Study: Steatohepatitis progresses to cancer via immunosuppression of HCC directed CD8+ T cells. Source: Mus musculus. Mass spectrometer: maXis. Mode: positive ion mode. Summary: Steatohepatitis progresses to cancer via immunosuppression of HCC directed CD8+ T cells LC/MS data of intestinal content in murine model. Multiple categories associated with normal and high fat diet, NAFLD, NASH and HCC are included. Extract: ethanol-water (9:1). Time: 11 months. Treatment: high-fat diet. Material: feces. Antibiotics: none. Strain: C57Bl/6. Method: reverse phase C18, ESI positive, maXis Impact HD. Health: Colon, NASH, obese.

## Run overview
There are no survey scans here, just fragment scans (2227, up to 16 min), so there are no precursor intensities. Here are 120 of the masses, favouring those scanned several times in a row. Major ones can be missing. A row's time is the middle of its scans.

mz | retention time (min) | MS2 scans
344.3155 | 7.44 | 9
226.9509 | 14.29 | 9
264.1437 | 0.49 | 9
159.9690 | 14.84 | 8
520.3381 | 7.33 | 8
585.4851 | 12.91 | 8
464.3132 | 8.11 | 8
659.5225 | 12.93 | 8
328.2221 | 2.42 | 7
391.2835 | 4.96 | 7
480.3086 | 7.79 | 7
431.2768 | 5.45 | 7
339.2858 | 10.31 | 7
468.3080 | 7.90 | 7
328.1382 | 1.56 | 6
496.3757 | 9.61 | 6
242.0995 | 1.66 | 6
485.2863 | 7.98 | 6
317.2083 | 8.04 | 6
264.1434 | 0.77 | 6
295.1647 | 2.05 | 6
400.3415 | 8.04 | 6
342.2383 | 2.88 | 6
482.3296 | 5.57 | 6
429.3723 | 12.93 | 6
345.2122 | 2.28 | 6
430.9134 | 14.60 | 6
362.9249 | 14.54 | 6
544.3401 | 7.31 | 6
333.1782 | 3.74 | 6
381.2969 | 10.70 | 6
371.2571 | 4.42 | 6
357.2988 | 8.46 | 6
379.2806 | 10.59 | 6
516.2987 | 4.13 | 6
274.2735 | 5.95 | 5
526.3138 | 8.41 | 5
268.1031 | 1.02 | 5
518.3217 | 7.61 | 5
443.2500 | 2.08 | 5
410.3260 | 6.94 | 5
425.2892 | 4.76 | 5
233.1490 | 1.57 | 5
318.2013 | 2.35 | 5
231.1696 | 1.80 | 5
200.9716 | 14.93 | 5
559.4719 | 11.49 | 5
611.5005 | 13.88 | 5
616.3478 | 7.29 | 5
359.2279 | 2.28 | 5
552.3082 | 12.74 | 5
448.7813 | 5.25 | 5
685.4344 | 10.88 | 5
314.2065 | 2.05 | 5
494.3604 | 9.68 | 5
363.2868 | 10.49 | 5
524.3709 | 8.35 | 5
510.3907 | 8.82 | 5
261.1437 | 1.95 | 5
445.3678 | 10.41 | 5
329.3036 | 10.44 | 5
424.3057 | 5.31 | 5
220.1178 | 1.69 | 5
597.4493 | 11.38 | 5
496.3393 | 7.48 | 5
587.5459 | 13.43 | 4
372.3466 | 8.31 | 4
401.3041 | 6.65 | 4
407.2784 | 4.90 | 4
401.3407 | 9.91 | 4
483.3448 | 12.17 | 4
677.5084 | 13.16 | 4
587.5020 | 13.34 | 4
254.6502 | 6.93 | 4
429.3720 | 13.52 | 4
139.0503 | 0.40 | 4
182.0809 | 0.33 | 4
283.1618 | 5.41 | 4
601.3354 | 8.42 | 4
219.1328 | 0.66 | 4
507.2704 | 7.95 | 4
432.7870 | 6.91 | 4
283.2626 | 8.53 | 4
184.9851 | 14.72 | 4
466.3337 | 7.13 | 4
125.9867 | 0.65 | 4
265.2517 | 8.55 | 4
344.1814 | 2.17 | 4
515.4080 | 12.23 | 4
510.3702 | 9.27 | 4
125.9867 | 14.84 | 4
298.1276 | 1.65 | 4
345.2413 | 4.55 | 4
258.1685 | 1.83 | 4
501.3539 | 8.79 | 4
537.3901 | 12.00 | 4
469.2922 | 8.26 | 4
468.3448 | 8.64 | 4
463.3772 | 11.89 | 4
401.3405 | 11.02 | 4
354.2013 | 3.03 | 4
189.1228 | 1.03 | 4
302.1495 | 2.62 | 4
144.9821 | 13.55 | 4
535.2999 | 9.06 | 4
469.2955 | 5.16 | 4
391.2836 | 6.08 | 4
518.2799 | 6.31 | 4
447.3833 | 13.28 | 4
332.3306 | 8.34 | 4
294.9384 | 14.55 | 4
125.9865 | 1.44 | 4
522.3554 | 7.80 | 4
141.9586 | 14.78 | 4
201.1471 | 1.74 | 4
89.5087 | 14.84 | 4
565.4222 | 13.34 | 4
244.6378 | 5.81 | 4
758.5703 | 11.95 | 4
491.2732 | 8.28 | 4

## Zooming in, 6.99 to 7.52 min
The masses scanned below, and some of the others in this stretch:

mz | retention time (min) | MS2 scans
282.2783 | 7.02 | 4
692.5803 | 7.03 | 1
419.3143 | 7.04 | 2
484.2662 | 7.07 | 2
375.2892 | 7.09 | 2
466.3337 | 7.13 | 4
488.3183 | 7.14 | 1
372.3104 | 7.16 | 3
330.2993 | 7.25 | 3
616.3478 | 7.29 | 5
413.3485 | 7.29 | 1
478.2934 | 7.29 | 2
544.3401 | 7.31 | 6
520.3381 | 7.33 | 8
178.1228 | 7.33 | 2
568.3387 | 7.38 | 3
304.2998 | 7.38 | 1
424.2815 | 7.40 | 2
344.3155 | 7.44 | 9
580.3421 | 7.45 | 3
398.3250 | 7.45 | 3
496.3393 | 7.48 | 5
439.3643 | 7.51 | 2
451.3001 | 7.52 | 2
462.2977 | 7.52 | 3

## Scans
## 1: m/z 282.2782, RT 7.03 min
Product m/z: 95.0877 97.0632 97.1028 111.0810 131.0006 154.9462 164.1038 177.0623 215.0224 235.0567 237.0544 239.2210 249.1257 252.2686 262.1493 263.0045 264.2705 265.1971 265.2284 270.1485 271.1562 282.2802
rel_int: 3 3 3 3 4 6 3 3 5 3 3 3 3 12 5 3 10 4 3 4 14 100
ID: Best ion formula, uncertain: C18H36NO+.

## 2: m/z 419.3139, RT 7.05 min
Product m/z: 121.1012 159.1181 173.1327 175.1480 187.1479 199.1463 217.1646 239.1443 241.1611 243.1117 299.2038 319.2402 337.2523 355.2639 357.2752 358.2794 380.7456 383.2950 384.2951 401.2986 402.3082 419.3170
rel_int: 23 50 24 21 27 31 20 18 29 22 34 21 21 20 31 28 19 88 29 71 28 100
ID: Best ion formula, uncertain: C26H43O4+.

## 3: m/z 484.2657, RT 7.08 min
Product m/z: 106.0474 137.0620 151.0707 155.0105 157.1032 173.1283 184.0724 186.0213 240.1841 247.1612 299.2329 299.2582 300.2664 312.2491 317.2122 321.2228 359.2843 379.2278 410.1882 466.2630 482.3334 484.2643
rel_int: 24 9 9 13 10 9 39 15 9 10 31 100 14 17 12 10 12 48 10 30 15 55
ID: Tentatively the lipid LPS 15:0 (C21H42NO9P, [M+H]+).

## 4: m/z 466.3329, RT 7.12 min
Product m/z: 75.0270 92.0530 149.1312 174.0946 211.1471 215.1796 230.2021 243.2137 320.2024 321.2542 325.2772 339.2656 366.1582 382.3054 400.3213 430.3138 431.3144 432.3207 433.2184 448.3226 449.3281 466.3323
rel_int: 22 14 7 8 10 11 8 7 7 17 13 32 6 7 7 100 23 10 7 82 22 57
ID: [M+H]+ of C27H47NO3S; a weak lead is CSCCNC(=O)CCC(C)C1CCC2C3CCC4CC(O)CCC4(C)C3CC(O)C12C or something close to it.

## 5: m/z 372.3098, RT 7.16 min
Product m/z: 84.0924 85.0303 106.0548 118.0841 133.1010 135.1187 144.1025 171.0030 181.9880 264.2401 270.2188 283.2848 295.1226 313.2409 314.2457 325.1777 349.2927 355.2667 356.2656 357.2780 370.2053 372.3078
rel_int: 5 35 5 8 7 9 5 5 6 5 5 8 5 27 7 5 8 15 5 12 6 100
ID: By mass alone: 144.1025 C7H14NO2+, 133.1010 C10H13+.

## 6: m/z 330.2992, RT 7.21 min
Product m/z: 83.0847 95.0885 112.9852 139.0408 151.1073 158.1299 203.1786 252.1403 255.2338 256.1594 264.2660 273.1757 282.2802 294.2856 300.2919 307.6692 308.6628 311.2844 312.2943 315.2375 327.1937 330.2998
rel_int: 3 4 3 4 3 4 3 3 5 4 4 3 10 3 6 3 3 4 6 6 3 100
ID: Composition C19H40NO3+; not identified further.

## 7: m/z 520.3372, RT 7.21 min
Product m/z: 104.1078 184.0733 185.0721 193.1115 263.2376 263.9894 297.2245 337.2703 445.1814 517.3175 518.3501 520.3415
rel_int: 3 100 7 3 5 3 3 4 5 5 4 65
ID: Level 3: LPC 18:2 | C26H50NO7P | [M+H]+.
Peak formulas, by exact mass:
  m/z 184.0733 C5H15NO4P+
  m/z 263.2376 C18H31O+
  m/z 520.3415 precursor

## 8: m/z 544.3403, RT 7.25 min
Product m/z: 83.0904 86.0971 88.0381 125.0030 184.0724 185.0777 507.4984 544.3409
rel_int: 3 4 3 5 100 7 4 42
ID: Level 3: LPC 20:4 | C28H50NO7P | [M+H]+.
Peak formulas, by exact mass:
  m/z 184.0724 C5H15NO4P+
  m/z 544.3409 precursor

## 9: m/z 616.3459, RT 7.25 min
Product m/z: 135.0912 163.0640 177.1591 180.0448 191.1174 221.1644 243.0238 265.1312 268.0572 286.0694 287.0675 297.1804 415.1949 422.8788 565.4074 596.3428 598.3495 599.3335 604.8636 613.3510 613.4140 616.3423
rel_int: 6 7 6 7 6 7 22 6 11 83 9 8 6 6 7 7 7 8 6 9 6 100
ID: Likely formula C27H54NO12P ([M+H]+, ion C27H55NO12P+). Likely class: Glycerophospholipids. This scan alone may not settle the call.
Structure candidates for C27H54NO12P [M+H]+, most likely first:
  CCCCCCCCCCCCCCCC(=O)OCC(O)COP(=O)(O)OCCNCC1(O)OCC(O)C(O)C1O, p=28%
  CCCCCCCCCCCCCCCC(=O)OC(CO)COP(=O)(O)OCCNCC1(O)OCC(O)C(O)C1O, p=9%
  something else, p=63%
Peak formulas, by exact mass:
  m/z 268.0572 C8H15NO7P+
  m/z 286.0694 C8H17NO8P+
  m/z 287.0675 C12H16O6P+
  m/z 616.3423 precursor

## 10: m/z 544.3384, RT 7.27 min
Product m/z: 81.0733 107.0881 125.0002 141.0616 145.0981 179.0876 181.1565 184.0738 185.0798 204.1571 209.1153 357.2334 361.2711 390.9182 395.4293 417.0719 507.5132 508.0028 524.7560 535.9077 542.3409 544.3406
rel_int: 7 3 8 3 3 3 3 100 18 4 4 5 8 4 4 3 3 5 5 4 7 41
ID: Tentatively the lipid LPC 20:4 (C28H50NO7P, [M+H]+).
Peak formulas, by exact mass:
  m/z 125.0002 C2H6O4P+
  m/z 184.0738 C5H15NO4P+
  m/z 544.3406 precursor

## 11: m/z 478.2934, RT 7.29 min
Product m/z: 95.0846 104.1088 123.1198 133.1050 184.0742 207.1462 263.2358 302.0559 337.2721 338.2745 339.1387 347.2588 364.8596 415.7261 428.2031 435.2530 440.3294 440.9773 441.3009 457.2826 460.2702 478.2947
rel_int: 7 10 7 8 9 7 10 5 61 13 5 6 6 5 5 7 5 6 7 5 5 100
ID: Composition C23H45NO7P+; not identified further. This scan alone may not settle the call.

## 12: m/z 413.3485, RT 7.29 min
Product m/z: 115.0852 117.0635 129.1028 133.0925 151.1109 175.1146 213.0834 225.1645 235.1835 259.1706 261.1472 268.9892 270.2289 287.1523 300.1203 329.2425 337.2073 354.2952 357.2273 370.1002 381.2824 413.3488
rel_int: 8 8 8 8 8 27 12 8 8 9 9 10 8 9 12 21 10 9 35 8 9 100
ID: Best ion formula, uncertain: C22H45N4O3+. This scan alone may not settle the call.

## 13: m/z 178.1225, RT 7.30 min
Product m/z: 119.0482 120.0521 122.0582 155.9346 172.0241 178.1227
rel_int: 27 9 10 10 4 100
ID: Composition C11H16NO+; not identified further. This scan alone may not settle the call.

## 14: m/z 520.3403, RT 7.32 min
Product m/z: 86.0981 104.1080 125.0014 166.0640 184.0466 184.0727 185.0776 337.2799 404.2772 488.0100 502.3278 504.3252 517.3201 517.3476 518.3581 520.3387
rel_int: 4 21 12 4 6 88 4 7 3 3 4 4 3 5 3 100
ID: LPC 18:2, C26H50NO7P, [M+H]+; lysophosphatidylcholine by its class-specific fragments.
Peak formulas, by exact mass:
  m/z 184.0727 C5H15NO4P+
  m/z 502.3278 C26H49NO6P+ loss of H2O
  m/z 520.3387 precursor

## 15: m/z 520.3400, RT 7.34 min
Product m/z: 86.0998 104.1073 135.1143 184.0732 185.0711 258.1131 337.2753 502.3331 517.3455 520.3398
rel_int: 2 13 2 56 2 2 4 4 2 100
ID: Level 3: LPC 18:2 | C26H50NO7P | [M+H]+.
Peak formulas, by exact mass:
  m/z 104.1073 C5H14NO+
  m/z 184.0732 C5H15NO4P+
  m/z 520.3398 precursor

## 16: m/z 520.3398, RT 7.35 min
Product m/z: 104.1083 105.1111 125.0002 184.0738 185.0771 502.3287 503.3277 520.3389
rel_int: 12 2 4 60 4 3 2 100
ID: Level 3: LPC 18:2 | C26H50NO7P | [M+H]+.
Peak formulas, by exact mass:
  m/z 125.0002 C2H6O4P+
  m/z 184.0738 C5H15NO4P+
  m/z 502.3287 C26H49NO6P+ loss of H2O
  m/z 520.3389 precursor

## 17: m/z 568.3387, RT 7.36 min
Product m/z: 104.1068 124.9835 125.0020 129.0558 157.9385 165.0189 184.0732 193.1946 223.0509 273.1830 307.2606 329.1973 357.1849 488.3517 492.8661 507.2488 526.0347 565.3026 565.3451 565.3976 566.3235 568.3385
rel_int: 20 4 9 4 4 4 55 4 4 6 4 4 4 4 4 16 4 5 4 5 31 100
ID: [M+H]+ of LPC 22:6, C30H50NO7P (rule-based lipid annotation).
Peak formulas, by exact mass:
  m/z 104.1068 C5H14NO+
  m/z 165.0189 C8H5O4+
  m/z 184.0732 C5H15NO4P+
  m/z 193.1946 C14H25+
  m/z 223.0509 C11H12O3P+
  m/z 568.3385 precursor

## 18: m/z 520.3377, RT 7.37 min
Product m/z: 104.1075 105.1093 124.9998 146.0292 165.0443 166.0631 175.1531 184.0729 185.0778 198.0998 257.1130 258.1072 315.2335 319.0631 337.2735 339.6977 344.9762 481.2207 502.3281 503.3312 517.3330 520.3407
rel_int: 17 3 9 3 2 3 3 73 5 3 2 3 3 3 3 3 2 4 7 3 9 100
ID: [M+H]+ of LPC 18:2, C26H50NO7P (rule-based lipid annotation).
Peak formulas, by exact mass:
  m/z 104.1075 C5H14NO+
  m/z 124.9998 C2H6O4P+
  m/z 166.0631 C5H13NO3P+
  m/z 184.0729 C5H15NO4P+
  m/z 337.2735 C21H37O3+
  m/z 502.3281 C26H49NO6P+ loss of H2O
  m/z 520.3407 precursor

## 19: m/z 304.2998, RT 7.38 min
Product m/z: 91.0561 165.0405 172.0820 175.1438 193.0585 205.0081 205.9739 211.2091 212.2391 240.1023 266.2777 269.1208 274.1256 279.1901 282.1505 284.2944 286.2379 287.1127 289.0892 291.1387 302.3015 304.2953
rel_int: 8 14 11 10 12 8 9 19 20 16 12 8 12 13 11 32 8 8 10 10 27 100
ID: Precursor loses HF to 284.2944.

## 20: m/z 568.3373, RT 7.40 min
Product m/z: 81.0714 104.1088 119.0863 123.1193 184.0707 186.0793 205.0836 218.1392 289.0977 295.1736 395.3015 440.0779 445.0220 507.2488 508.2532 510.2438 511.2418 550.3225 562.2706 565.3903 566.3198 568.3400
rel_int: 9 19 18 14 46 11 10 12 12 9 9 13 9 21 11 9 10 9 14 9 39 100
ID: Composition C30H51NO7P+; not identified further. This scan alone may not settle the call.

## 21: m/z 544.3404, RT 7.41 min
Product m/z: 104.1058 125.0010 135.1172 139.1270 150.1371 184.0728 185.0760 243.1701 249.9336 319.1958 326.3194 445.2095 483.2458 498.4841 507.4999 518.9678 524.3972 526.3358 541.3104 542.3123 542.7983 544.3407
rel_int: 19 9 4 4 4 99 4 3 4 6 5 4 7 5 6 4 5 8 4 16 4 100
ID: Level 3: LPC 20:4 | C28H50NO7P | [M+H]+. Double-bond position and branching are not determined.
Peak formulas, by exact mass:
  m/z 184.0728 C5H15NO4P+
  m/z 544.3407 precursor

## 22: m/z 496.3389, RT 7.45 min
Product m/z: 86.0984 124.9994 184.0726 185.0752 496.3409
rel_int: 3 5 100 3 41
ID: Composition C24H51NO7P+; not identified further. Likely class: Glycerophospholipids.
Peak formulas, by exact mass:
  m/z 124.9994 C2H6O4P+
  m/z 184.0726 C5H15NO4P+
  m/z 496.3409 precursor

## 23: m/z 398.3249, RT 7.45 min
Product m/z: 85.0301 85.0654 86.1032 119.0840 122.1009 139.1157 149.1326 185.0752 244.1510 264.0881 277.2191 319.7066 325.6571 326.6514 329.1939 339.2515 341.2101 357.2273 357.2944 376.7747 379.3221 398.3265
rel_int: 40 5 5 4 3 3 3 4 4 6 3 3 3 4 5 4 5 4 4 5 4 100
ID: Composition C23H44NO4+; not identified further. This scan alone may not settle the call.

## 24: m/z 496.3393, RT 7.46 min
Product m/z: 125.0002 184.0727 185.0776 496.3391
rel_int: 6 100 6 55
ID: Composition C24H51NO7P+; not identified further. Likely class: Glycerophospholipids.
Peak formulas, by exact mass:
  m/z 125.0002 C2H6O4P+
  m/z 184.0727 C5H15NO4P+
  m/z 496.3391 precursor

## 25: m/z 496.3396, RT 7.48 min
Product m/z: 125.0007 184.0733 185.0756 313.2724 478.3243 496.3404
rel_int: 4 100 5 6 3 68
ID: Composition C24H51NO7P+; not identified further. Likely class: Glycerophospholipids.
Peak formulas, by exact mass:
  m/z 125.0007 C2H6O4P+
  m/z 184.0733 C5H15NO4P+
  m/z 496.3404 precursor

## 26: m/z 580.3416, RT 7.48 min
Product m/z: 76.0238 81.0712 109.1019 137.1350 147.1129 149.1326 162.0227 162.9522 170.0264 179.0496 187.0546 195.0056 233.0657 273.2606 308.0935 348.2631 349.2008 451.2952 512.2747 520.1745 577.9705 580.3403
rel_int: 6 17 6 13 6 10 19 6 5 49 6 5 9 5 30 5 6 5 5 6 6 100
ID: Best ion formula, uncertain: C30H50N3O6S+. This scan alone may not settle the call.
Structure candidates for C30H49N3O6S [M+H]+, most likely first:
  CC(C)=CCCC(C)=CCCC(C)=CCCC(C)=CCNC(CCC(=O)NC(CS)C(=O)NCC(=O)O)C(=O)O, p=25%
  CC(C)=CCCC(C)=CCCC(C)=CCCC(C)=CCSCC(NC(=O)CCC(N)C(=O)O)C(=O)NCC(=O)O, p=15%
  something else, p=60%
Peak formulas, by exact mass:
  m/z 109.1019 C8H13+
  m/z 147.1129 C6H15N2O2+
  m/z 149.1326 C11H17+
  m/z 162.0227 C5H8NO3S+
  m/z 170.0264 C7H8NO2S+
  m/z 179.0496 C13H7O+
  m/z 273.2606 C17H37S+
  m/z 349.2008 C20H29O5+
  m/z 451.2952 C28H39N2O3+
  m/z 580.3403 precursor

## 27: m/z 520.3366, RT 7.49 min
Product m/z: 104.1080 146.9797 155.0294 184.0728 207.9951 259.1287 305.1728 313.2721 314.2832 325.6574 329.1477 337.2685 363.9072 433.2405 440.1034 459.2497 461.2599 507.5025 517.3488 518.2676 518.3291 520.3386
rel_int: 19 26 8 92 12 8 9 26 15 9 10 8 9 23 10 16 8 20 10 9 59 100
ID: Composition C26H51NO7P+; not identified further. This scan alone may not settle the call.

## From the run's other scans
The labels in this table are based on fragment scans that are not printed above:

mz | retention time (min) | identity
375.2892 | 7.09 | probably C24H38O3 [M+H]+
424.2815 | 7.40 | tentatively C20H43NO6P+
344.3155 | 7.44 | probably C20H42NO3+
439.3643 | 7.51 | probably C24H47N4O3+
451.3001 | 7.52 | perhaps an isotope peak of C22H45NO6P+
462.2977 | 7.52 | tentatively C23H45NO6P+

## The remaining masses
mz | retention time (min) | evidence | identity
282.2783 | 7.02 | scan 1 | tentatively C18H36NO+
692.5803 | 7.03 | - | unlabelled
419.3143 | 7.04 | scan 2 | tentatively C26H43O4+
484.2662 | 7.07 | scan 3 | tentatively LPS 15:0, C21H42NO9P [M+H]+
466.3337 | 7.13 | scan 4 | tentatively CSCCNC(=O)CCC(C)C1CCC2C3CCC4CC(O)CCC4(C)C3CC(O)C12C or an isomer, C27H47NO3S [M+H]+
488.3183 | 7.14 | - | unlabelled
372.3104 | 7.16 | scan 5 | unlabelled
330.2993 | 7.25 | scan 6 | probably C19H40NO3+
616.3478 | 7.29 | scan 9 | probably C27H54NO12P [M+H]+
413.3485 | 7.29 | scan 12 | tentatively C22H45N4O3+
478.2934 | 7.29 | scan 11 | probably C23H45NO7P+
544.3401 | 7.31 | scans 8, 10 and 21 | LPC 20:4, C28H50NO7P [M+H]+
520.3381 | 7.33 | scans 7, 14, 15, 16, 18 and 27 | LPC 18:2, C26H50NO7P [M+H]+
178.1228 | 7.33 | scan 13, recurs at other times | probably C11H16NO+ (perhaps background, or a peak's tail)
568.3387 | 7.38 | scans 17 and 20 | LPC 22:6, C30H50NO7P [M+H]+
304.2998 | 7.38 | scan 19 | unlabelled
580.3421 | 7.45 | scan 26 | tentatively C30H50N3O6S+
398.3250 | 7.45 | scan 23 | probably C23H44NO4+
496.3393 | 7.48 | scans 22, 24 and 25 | C24H51NO7P+